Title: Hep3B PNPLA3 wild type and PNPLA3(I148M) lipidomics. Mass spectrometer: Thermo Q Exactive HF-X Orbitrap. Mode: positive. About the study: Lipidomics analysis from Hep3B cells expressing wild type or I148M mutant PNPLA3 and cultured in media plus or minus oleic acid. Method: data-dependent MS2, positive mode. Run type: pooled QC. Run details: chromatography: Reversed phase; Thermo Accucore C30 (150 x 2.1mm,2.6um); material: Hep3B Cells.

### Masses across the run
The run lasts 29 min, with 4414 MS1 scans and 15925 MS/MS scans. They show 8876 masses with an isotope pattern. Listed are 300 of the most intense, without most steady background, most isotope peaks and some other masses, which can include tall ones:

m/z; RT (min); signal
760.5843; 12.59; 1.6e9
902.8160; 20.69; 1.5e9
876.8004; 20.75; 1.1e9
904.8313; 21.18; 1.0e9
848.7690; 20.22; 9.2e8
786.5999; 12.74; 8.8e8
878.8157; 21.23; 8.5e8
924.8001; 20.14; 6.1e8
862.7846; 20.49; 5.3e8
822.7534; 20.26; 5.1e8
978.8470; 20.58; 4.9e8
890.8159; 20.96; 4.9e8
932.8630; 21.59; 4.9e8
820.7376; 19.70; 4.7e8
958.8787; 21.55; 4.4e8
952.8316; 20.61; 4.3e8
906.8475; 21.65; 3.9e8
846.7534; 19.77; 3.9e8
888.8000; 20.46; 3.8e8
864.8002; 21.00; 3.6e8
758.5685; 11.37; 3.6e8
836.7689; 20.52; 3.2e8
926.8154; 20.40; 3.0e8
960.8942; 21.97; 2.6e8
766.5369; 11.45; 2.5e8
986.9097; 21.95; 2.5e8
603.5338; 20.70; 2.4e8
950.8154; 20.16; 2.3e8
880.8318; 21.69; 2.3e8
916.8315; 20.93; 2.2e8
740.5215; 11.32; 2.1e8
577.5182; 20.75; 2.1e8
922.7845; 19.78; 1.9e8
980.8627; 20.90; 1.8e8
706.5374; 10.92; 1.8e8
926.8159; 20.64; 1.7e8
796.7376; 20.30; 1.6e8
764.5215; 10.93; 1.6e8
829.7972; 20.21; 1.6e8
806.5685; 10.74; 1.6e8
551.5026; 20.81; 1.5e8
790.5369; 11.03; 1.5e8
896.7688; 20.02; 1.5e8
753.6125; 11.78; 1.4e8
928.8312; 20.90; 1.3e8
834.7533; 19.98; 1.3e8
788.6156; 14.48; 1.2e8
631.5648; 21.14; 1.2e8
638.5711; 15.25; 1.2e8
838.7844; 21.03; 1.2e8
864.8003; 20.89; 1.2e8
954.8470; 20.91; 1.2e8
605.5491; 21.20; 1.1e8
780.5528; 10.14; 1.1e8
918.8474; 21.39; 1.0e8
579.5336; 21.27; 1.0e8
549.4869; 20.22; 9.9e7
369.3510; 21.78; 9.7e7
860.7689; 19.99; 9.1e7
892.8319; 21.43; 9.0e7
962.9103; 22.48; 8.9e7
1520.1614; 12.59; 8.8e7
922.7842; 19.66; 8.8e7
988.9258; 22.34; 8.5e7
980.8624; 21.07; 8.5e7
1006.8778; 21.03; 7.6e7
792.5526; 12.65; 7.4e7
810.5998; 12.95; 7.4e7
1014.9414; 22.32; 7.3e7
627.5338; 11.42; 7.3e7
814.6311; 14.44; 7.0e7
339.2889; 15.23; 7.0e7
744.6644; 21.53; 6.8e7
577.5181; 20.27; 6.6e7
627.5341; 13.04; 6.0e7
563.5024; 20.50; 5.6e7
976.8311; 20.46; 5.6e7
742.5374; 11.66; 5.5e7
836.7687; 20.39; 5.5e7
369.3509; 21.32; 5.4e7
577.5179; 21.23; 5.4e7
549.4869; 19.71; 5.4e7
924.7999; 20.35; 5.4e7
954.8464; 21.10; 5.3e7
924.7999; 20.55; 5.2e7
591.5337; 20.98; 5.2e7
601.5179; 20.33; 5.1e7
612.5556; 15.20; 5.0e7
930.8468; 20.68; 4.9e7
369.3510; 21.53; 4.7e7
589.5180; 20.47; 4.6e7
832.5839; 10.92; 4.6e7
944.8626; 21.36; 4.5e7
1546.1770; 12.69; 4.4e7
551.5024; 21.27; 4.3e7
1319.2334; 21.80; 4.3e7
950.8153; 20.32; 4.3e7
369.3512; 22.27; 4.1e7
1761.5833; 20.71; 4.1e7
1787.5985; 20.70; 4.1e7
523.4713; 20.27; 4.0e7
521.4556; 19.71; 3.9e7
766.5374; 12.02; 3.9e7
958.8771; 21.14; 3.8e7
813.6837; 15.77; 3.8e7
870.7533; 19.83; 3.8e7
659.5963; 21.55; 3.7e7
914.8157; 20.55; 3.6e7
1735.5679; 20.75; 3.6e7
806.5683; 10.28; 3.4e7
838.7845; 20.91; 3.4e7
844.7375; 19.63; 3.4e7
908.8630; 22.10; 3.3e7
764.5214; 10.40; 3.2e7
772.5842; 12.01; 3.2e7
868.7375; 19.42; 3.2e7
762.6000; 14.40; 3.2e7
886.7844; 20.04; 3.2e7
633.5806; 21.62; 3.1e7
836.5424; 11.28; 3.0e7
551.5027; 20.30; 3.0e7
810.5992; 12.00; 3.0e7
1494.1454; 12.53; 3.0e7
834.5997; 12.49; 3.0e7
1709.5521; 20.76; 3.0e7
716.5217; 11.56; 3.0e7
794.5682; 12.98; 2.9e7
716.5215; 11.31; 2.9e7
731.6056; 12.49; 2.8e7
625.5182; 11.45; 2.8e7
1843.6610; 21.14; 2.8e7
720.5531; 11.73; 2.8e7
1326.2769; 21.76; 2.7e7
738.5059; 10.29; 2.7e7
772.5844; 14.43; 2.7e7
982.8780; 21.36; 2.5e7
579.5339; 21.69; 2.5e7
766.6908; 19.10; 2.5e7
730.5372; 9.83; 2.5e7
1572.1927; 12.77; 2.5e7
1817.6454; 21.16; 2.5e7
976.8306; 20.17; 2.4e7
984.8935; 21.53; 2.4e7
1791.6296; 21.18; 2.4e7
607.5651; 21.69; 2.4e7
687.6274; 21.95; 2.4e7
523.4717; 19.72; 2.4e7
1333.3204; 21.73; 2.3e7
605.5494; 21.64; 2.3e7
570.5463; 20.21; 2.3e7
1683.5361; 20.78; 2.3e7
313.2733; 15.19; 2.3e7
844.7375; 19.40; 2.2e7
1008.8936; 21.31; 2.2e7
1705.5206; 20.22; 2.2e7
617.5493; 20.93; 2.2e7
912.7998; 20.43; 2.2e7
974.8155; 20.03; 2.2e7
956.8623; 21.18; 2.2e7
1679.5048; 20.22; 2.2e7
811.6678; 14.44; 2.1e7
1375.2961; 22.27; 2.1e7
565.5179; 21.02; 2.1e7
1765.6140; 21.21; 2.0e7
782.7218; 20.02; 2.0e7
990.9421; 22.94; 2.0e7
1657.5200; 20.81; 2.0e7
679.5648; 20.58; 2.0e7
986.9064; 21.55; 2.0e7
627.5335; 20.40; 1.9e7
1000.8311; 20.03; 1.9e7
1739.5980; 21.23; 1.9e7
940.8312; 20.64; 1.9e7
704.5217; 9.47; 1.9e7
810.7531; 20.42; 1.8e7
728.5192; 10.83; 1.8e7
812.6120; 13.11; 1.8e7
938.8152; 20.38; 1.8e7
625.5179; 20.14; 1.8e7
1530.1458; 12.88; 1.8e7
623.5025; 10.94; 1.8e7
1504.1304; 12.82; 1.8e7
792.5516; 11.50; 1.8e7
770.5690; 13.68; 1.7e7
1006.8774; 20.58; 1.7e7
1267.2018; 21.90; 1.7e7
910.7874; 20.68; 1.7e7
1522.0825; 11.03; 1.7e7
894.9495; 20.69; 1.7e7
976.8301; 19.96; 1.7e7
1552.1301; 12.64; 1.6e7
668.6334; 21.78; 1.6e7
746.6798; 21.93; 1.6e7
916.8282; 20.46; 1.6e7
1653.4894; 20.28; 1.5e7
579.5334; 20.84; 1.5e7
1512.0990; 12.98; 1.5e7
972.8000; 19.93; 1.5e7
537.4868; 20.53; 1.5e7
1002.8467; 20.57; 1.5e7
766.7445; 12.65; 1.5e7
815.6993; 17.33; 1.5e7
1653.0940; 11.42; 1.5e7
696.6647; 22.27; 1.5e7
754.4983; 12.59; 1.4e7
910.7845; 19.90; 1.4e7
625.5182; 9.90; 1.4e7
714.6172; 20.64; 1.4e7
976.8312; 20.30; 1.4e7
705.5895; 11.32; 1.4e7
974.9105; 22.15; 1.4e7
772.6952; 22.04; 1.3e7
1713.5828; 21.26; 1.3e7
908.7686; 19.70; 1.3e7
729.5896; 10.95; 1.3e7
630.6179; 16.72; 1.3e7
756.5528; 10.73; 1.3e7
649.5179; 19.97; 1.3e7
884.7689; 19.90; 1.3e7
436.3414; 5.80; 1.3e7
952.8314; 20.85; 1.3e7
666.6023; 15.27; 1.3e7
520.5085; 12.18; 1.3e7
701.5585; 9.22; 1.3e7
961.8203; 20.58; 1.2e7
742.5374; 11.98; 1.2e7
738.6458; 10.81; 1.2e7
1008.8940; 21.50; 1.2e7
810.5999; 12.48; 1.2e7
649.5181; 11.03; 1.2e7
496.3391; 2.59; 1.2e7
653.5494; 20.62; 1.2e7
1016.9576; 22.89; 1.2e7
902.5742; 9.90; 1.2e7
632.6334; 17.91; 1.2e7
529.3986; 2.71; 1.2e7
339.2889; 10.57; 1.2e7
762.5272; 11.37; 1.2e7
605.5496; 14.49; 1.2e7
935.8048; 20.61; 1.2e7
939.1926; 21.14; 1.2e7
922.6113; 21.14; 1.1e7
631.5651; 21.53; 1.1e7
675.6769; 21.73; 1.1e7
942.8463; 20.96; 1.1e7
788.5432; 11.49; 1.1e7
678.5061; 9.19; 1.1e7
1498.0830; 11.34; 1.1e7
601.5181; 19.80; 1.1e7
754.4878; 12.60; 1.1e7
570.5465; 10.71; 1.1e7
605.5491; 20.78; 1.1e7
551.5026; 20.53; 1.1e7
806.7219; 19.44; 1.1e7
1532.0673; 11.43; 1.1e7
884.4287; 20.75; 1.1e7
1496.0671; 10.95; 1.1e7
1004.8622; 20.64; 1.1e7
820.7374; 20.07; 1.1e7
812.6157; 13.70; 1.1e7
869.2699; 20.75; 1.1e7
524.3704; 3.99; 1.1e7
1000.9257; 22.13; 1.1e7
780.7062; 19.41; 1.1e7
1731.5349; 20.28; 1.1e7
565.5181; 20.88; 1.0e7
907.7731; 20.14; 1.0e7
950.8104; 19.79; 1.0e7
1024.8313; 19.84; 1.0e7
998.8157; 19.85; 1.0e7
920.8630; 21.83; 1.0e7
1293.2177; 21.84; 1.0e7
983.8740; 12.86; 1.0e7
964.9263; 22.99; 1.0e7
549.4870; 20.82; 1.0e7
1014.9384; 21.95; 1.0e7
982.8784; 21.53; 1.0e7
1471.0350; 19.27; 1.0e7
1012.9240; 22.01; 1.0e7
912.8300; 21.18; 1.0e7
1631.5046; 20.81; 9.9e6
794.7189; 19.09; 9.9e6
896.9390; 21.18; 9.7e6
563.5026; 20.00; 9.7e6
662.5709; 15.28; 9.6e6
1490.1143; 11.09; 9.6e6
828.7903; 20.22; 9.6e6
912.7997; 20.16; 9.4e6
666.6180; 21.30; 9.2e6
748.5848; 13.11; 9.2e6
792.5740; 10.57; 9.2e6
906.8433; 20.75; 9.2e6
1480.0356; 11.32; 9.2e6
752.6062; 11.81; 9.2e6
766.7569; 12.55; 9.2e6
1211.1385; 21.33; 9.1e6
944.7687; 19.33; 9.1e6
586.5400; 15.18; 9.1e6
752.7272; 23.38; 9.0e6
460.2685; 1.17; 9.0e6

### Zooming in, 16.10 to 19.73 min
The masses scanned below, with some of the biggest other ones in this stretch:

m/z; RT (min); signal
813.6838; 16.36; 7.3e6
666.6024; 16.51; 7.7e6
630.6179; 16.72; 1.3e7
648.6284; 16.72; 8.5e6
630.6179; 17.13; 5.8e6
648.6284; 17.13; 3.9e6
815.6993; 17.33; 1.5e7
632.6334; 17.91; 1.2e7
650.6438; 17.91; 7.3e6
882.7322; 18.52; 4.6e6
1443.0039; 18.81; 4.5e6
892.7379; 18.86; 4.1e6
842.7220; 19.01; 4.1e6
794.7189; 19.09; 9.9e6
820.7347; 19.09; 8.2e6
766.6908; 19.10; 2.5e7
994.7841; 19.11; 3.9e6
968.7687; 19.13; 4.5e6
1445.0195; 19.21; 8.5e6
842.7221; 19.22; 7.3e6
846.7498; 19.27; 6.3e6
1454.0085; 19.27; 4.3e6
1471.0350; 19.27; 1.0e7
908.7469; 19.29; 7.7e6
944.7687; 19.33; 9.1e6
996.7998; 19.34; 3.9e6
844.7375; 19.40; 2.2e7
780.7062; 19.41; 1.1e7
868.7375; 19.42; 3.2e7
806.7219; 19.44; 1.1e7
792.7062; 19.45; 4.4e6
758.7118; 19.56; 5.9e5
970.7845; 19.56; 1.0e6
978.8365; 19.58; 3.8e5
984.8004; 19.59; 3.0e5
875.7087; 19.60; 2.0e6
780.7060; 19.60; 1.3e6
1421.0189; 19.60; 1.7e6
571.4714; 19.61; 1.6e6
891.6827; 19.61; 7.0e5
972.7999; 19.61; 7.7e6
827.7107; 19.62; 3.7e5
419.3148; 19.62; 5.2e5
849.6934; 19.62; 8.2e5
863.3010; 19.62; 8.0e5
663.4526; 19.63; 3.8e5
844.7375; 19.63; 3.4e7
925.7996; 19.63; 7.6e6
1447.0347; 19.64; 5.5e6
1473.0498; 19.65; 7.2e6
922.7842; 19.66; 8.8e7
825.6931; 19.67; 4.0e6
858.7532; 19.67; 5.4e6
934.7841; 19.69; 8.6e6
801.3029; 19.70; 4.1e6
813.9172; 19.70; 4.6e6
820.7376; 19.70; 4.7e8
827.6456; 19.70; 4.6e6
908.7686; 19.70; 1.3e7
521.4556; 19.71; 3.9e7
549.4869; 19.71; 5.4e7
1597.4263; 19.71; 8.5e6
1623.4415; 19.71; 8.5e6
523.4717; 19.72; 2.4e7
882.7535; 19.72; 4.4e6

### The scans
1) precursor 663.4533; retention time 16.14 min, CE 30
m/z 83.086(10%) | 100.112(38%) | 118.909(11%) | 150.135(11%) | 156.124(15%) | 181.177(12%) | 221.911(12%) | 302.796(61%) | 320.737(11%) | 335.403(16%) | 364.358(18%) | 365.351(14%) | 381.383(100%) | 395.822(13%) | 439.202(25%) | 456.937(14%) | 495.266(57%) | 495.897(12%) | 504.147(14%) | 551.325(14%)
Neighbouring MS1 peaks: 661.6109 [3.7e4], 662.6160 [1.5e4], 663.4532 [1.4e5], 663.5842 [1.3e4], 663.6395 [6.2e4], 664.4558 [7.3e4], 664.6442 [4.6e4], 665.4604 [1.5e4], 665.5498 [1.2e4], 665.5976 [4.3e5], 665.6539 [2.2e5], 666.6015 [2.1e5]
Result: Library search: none. Formula: undetermined.

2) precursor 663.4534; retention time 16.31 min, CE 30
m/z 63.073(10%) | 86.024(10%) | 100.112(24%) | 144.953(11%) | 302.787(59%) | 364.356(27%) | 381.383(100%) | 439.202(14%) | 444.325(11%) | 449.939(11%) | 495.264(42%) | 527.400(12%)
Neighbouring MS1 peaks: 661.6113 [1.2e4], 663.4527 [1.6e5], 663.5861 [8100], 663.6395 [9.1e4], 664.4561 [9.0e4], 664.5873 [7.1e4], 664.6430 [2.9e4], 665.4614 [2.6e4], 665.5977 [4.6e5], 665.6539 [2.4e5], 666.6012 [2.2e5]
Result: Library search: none. Formula: undetermined.

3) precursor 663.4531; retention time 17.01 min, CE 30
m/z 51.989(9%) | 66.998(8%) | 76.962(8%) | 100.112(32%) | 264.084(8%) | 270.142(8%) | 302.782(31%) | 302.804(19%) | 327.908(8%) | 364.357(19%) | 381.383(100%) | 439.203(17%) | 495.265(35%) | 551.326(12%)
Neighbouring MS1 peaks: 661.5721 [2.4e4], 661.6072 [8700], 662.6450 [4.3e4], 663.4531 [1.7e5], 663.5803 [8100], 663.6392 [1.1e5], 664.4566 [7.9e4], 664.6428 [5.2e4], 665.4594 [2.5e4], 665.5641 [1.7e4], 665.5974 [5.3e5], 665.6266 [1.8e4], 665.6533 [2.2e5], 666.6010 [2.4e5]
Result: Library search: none. Formula: undetermined.

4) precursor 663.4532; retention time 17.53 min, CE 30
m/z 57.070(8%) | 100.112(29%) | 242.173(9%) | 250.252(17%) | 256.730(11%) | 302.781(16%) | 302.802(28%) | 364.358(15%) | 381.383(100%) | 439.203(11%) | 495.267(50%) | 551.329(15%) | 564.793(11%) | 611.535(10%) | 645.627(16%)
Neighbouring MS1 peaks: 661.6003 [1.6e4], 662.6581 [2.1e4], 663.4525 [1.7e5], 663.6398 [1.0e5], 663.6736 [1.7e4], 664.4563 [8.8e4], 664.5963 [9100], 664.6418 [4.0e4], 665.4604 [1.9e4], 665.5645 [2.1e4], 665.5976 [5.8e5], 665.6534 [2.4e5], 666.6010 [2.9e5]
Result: Ion C42H64O4P+, likely [M+H]+ of C42H63O4P; structure open.

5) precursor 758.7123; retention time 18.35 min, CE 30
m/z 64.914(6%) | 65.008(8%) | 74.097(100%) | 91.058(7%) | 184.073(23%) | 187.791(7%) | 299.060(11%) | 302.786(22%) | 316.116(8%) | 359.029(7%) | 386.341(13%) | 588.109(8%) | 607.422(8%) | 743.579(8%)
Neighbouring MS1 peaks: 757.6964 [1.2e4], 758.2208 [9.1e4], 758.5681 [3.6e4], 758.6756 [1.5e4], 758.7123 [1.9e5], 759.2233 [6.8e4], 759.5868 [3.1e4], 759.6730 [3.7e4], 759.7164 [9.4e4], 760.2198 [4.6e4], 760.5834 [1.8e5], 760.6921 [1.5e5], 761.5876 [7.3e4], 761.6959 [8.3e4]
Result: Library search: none. Ranked ion formulas (unconfirmed): C48H92N3O3+ 0.13.

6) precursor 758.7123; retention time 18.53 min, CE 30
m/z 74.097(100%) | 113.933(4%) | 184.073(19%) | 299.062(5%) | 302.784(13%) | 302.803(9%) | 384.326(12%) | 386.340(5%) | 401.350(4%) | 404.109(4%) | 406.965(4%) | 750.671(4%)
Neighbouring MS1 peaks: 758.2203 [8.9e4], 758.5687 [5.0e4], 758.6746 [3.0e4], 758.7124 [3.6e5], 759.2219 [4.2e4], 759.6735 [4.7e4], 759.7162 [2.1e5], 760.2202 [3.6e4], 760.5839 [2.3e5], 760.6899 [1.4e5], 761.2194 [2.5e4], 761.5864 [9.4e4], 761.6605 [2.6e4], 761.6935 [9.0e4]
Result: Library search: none. Ranked ion formulas (unconfirmed): C48H92N3O3+ 0.58. If right, neutral C48H91N3O3, [M+H]+. Under C48H92N3O3+: assigned product ions: 386.340 C21H44N3O3+, 384.326 C26H42NO+, 74.097 C4H12N+.

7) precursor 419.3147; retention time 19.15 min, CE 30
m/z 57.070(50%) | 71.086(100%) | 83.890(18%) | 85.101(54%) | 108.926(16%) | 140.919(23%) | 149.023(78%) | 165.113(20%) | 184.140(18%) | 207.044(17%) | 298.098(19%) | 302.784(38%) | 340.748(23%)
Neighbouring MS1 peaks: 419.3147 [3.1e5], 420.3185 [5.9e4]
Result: Ion C26H43O4+, likely [M+H]+ of C26H42O4; structure open.
Fragment ions: 165.113 C7H17O4+ | 149.023 C8H5O3+ | 85.101 C6H13+ | 71.086 C5H11+ | 57.070 C4H9+

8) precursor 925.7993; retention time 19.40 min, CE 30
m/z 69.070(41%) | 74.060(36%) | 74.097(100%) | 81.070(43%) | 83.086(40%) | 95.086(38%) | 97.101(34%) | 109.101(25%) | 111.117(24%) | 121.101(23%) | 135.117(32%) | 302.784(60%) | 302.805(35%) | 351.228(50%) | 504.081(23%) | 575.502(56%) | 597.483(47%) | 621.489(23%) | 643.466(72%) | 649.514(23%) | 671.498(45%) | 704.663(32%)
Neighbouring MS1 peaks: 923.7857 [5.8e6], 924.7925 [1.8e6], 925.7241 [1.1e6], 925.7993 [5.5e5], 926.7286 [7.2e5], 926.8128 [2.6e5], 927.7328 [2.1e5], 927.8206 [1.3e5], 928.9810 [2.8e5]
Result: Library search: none. Formula: undetermined. The spectrum may be mixed.

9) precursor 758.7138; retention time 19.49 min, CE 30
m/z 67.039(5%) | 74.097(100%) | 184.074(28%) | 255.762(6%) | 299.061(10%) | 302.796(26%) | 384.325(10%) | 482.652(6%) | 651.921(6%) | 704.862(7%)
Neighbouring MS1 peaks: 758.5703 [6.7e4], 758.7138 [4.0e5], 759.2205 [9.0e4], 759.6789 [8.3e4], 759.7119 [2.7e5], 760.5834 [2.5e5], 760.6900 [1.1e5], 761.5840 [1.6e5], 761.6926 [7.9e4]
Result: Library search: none. Ranked ion formulas (unconfirmed): C46H97NO4P+ 0.44.

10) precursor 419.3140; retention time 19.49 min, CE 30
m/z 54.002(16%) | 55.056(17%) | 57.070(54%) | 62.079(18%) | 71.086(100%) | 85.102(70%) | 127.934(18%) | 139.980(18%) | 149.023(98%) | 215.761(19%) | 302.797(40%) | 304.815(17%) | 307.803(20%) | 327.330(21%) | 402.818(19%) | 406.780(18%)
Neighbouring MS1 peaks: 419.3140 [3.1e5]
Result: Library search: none. Formula: undetermined.

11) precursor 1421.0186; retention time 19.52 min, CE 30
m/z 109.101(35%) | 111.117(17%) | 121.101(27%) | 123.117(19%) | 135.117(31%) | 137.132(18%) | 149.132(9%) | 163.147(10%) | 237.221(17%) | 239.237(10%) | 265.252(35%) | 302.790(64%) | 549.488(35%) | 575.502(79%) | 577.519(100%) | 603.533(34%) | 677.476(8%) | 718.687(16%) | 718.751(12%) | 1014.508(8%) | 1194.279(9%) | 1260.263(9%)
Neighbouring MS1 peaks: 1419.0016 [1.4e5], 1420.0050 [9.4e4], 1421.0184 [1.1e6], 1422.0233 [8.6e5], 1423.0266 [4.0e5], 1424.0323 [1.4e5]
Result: Ion formula C77H148NO17P2+; adduct and structure open. Much of the strong signal is not assigned to this ion.

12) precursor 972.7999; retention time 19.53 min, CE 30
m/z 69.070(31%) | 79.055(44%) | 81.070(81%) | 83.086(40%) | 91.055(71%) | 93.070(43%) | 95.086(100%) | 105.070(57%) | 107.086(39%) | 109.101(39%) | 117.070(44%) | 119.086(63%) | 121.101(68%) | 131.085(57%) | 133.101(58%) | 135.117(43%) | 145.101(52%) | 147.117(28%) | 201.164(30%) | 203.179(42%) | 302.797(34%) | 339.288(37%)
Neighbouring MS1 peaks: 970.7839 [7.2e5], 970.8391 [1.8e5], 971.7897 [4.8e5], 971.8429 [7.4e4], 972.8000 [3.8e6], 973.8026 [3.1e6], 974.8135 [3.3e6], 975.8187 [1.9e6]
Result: Tentative composition C63H106NO6+.
Fragment ions: 203.179 C15H23+ | 201.164 C15H21+ | 147.117 C11H15+ | 145.101 C11H13+ | 135.117 C10H15+ | 133.101 C10H13+ | 131.085 C10H11+ | 121.101 C9H13+ | 119.086 C9H11+ | 117.070 C9H9+ | 109.101 C8H13+ | 107.086 C8H11+ | 105.070 C8H9+ | 95.086 C7H11+ | 93.070 C7H9+ | 91.055 C7H7+ | 83.086 C6H11+ | 81.070 C6H9+ | 79.055 C6H7+ | 69.070 C5H9+

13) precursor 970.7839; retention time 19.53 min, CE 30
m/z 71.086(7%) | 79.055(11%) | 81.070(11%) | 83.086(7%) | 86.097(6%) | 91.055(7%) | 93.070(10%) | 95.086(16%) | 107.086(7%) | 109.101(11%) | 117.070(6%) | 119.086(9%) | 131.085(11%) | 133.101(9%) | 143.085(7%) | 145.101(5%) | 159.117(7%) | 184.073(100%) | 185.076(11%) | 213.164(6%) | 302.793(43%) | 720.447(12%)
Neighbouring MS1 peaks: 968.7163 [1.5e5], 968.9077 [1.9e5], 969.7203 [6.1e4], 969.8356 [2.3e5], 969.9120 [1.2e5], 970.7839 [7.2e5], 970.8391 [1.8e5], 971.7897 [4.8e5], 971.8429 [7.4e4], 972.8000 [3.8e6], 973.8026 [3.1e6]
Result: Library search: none. Formula: undetermined.

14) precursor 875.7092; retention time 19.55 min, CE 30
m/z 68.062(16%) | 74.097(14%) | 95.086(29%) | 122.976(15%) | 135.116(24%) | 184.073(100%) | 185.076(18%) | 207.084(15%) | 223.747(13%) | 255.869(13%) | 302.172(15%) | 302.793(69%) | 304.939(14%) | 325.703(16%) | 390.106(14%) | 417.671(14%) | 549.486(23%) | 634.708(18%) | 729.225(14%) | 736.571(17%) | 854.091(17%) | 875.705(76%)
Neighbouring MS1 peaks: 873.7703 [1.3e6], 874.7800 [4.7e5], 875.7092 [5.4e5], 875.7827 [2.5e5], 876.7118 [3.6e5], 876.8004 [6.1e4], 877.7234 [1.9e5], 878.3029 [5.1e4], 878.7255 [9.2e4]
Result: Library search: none. Formula: undetermined.

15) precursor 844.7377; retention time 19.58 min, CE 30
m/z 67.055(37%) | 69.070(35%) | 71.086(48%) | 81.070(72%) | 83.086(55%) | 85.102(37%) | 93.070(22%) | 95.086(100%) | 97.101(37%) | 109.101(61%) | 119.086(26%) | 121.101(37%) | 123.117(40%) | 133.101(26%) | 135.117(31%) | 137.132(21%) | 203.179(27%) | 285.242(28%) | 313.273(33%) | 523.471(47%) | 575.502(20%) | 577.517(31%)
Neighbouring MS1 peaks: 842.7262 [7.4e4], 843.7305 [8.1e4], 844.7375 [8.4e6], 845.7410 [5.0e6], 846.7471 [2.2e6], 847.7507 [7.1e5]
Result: triacylglycerol; TG 50:4; C53H94O6; [M+NH4]+. Only the total of carbons and double bonds is known.
Fragment ions: 203.179 C15H23+ | 137.132 C10H17+ | 135.117 C10H15+ | 133.101 C10H13+ | 123.117 C9H15+ | 121.101 C9H13+ | 119.086 C9H11+ | 109.101 C8H13+ | 97.101 C7H13+ | 95.086 C7H11+ | 93.070 C7H9+ | 85.102 C6H13+ | 83.086 C6H11+ | 81.070 C6H9+ | 71.086 C5H11+ | 69.070 C5H9+ | 67.055 C5H7+

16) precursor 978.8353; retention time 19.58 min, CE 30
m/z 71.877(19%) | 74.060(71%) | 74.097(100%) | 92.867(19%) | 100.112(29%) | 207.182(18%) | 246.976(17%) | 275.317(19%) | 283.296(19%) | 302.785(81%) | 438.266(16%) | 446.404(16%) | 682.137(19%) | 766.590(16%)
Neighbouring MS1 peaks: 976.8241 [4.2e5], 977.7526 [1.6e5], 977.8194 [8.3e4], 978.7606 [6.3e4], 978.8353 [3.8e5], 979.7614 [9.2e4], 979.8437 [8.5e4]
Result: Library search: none. Formula: undetermined.

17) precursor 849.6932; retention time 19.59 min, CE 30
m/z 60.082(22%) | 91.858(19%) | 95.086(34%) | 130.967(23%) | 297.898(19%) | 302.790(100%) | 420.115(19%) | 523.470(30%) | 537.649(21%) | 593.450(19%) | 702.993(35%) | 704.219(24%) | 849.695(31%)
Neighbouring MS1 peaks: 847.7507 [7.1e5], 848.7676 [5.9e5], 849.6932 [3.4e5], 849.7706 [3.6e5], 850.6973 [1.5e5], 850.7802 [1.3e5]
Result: Comes out with scan 15, and the two masses fit one molecule, C53H94O6, as [M+NH4]+ there and [M+Na]+ here. That would make the ion C53H94NaO6+.

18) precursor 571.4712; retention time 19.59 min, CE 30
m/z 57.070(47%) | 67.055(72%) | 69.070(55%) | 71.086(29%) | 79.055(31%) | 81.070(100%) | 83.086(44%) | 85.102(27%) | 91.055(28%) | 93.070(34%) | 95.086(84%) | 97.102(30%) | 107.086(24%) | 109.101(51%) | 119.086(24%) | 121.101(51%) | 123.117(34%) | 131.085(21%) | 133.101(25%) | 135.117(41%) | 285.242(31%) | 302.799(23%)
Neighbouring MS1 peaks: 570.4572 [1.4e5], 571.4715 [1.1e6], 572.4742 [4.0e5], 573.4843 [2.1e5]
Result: Ion formula C35H64NaO4+; adduct and structure open. This ion alone may not settle the call.
Fragment ions: 135.117 C10H15+ | 133.101 C10H13+ | 131.085 C10H11+ | 123.117 C9H15+ | 121.101 C9H13+ | 119.086 C9H11+ | 109.101 C8H13+ | 107.086 C8H11+ | 97.102 C7H13+ | 95.086 C7H11+ | 93.070 C7H9+ | 91.055 C7H7+ | 85.102 C6H13+ | 83.086 C6H11+ | 81.070 C6H9+ | 79.055 C6H7+ | 71.086 C5H11+ | 69.070 C5H9+ | 67.055 C5H7+ | 57.070 C4H9+

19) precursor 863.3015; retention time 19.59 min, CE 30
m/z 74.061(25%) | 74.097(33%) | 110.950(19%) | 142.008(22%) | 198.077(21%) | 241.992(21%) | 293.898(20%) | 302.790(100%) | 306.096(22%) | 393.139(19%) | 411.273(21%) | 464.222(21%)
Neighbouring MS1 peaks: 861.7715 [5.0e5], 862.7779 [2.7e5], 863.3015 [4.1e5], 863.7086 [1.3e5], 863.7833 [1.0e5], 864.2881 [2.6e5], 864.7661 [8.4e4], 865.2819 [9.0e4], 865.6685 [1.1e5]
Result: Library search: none. Formula: undetermined.

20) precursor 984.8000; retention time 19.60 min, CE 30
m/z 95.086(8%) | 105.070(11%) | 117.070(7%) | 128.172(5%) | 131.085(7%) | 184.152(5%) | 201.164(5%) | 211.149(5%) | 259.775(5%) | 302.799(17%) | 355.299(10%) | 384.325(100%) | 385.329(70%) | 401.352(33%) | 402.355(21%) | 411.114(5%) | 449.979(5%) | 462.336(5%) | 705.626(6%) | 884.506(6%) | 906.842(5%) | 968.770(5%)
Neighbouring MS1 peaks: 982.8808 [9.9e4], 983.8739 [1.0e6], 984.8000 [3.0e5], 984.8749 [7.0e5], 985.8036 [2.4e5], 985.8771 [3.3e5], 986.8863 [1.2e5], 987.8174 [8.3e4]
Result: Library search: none. Formula: undetermined. The spectrum may be mixed.

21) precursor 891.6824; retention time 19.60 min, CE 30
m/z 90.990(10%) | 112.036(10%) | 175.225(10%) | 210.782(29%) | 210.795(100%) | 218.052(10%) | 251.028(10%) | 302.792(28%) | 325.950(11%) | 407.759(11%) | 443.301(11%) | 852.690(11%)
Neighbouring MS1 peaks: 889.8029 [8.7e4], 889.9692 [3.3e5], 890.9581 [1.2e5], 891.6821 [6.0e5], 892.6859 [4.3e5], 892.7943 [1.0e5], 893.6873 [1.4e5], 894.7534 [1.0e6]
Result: Tentative composition C55H96KO6+. This ion alone may not settle the call. Much of the strong signal is not assigned to this ion.

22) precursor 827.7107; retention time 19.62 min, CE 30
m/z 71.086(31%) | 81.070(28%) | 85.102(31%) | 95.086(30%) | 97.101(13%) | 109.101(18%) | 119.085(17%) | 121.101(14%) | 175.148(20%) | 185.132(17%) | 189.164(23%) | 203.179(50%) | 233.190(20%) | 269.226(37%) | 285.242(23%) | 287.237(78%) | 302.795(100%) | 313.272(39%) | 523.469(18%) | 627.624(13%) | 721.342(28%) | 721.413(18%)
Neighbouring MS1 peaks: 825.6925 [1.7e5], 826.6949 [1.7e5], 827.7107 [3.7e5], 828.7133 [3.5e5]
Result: Tentative composition C53H95O6+. Likely class: Glycerolipids.
Fragment ions: 287.237 C20H31O+ | 233.190 C16H25O+ | 203.179 C15H23+ | 189.164 C14H21+ | 175.148 C13H19+ | 121.101 C9H13+ | 119.085 C9H11+ | 109.101 C8H13+ | 97.101 C7H13+ | 95.086 C7H11+ | 85.102 C6H13+ | 81.070 C6H9+ | 71.086 C5H11+

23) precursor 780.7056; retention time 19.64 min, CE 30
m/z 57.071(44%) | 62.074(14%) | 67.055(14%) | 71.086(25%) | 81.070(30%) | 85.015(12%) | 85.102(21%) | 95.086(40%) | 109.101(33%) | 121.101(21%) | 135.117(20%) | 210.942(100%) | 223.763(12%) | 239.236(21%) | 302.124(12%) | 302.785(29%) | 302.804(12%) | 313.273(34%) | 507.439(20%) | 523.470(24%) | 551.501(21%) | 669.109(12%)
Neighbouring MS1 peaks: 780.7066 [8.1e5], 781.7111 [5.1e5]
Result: Lipid: TG 45:1 (C48H90O6, [M+NH4]+). Only the total of carbons and double bonds is known.
Fragment ions: 135.117 C10H15+ | 121.101 C9H13+ | 109.101 C8H13+ | 95.086 C7H11+ | 85.102 C6H13+ | 81.070 C6H9+ | 71.086 C5H11+ | 67.055 C5H7+ | 57.071 C4H9+

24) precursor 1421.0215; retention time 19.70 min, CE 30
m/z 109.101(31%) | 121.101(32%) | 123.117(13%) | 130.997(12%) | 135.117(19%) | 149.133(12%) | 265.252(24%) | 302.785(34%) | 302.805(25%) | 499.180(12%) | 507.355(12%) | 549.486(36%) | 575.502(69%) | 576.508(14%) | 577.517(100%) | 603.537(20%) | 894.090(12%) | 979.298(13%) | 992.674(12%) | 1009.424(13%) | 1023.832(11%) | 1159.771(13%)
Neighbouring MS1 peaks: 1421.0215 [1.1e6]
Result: Ion formula C77H148NO17P2+; adduct and structure open. Much of the strong signal is not assigned to this ion.

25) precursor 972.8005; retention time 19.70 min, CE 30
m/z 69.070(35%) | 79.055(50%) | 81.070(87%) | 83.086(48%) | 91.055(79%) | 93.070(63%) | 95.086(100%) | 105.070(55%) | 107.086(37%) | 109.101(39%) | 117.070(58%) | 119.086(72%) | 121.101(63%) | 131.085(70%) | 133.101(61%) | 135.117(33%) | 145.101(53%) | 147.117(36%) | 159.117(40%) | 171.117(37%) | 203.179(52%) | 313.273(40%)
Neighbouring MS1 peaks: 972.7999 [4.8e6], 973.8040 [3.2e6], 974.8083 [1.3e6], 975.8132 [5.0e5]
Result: Tentative composition C63H106NO6+.
Fragment ions: 203.179 C15H23+ | 171.117 C13H15+ | 159.117 C12H15+ | 147.117 C11H15+ | 145.101 C11H13+ | 135.117 C10H15+ | 133.101 C10H13+ | 131.085 C10H11+ | 121.101 C9H13+ | 119.086 C9H11+ | 117.070 C9H9+ | 109.101 C8H13+ | 107.086 C8H11+ | 105.070 C8H9+ | 95.086 C7H11+ | 93.070 C7H9+ | 91.055 C7H7+ | 83.086 C6H11+ | 81.070 C6H9+ | 79.055 C6H7+ | 69.070 C5H9+

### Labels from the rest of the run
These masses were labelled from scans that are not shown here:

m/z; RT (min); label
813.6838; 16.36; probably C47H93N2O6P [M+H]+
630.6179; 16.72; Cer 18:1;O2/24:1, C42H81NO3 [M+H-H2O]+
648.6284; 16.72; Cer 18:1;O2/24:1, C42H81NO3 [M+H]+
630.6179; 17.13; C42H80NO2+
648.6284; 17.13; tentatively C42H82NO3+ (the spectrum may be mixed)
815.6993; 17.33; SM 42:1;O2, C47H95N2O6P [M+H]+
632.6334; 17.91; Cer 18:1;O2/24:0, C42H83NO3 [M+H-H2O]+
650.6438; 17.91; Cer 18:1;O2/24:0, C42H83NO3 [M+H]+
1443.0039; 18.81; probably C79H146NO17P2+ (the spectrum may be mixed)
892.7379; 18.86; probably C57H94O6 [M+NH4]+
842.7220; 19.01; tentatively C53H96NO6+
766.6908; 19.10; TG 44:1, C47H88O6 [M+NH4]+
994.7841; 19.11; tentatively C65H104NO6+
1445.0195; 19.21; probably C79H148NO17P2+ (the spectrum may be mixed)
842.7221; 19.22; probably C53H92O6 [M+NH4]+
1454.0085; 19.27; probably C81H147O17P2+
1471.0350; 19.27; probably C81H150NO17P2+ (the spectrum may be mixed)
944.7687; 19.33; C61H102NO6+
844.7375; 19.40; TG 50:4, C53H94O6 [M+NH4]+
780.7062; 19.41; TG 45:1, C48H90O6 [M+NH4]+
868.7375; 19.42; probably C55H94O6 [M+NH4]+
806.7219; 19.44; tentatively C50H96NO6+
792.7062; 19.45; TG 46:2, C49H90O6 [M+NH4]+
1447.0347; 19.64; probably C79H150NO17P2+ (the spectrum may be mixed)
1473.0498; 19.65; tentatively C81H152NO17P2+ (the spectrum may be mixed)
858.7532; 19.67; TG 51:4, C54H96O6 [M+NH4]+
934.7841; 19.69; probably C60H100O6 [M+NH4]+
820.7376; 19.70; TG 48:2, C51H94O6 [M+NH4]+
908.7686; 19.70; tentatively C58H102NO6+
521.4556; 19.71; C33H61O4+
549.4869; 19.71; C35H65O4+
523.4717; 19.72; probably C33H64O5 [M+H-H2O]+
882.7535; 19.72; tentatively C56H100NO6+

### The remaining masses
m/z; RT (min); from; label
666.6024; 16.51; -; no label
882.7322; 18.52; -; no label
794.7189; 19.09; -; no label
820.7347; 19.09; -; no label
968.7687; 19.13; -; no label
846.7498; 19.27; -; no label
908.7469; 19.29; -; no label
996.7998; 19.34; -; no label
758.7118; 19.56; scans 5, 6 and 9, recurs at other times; no label (perhaps background, or a peak's tail)
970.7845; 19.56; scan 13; no label
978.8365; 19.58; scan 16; no label
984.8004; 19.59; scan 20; no label
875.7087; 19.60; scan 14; no label
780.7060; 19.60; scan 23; TG 45:1, C48H90O6 [M+NH4]+
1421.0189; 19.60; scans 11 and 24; probably C77H148NO17P2+ (the spectrum may be mixed)
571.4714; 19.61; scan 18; probably C35H64NaO4+
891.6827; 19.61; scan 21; tentatively C55H96KO6+ (the spectrum may be mixed)
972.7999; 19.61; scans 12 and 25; tentatively C63H106NO6+
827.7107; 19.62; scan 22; tentatively C53H95O6+
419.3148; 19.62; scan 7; probably C26H42O4 [M+H]+
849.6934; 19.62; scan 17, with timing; probably [M+Na]+ of the molecule that gives 844.7375 (TG 50:4)
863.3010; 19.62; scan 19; no label
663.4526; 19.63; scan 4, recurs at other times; probably C42H63O4P [M+H]+ (perhaps background, or a peak's tail)
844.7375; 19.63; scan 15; TG 50:4, C53H94O6 [M+NH4]+
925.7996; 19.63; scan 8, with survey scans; probably an isotope peak of 922.7842
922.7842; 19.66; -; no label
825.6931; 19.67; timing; probably [M+Na]+ of the molecule that gives 820.7376 (TG 48:2)
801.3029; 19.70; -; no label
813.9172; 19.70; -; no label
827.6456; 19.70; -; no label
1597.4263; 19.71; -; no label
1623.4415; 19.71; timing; probably [2M+NH4]+ of the molecule that gives 820.7376 (TG 48:2)

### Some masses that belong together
- At 19.63 min, 2 masses probably come from one molecule, TG 50:4 (C53H94O6): 844.7375 [M+NH4]+ and 849.6934 [M+Na]+.
- At 19.70 min, 3 masses probably come from one molecule, TG 48:2 (C51H94O6): 820.7376 [M+NH4]+, 825.6931 [M+Na]+ and 1623.4415 [2M+NH4]+.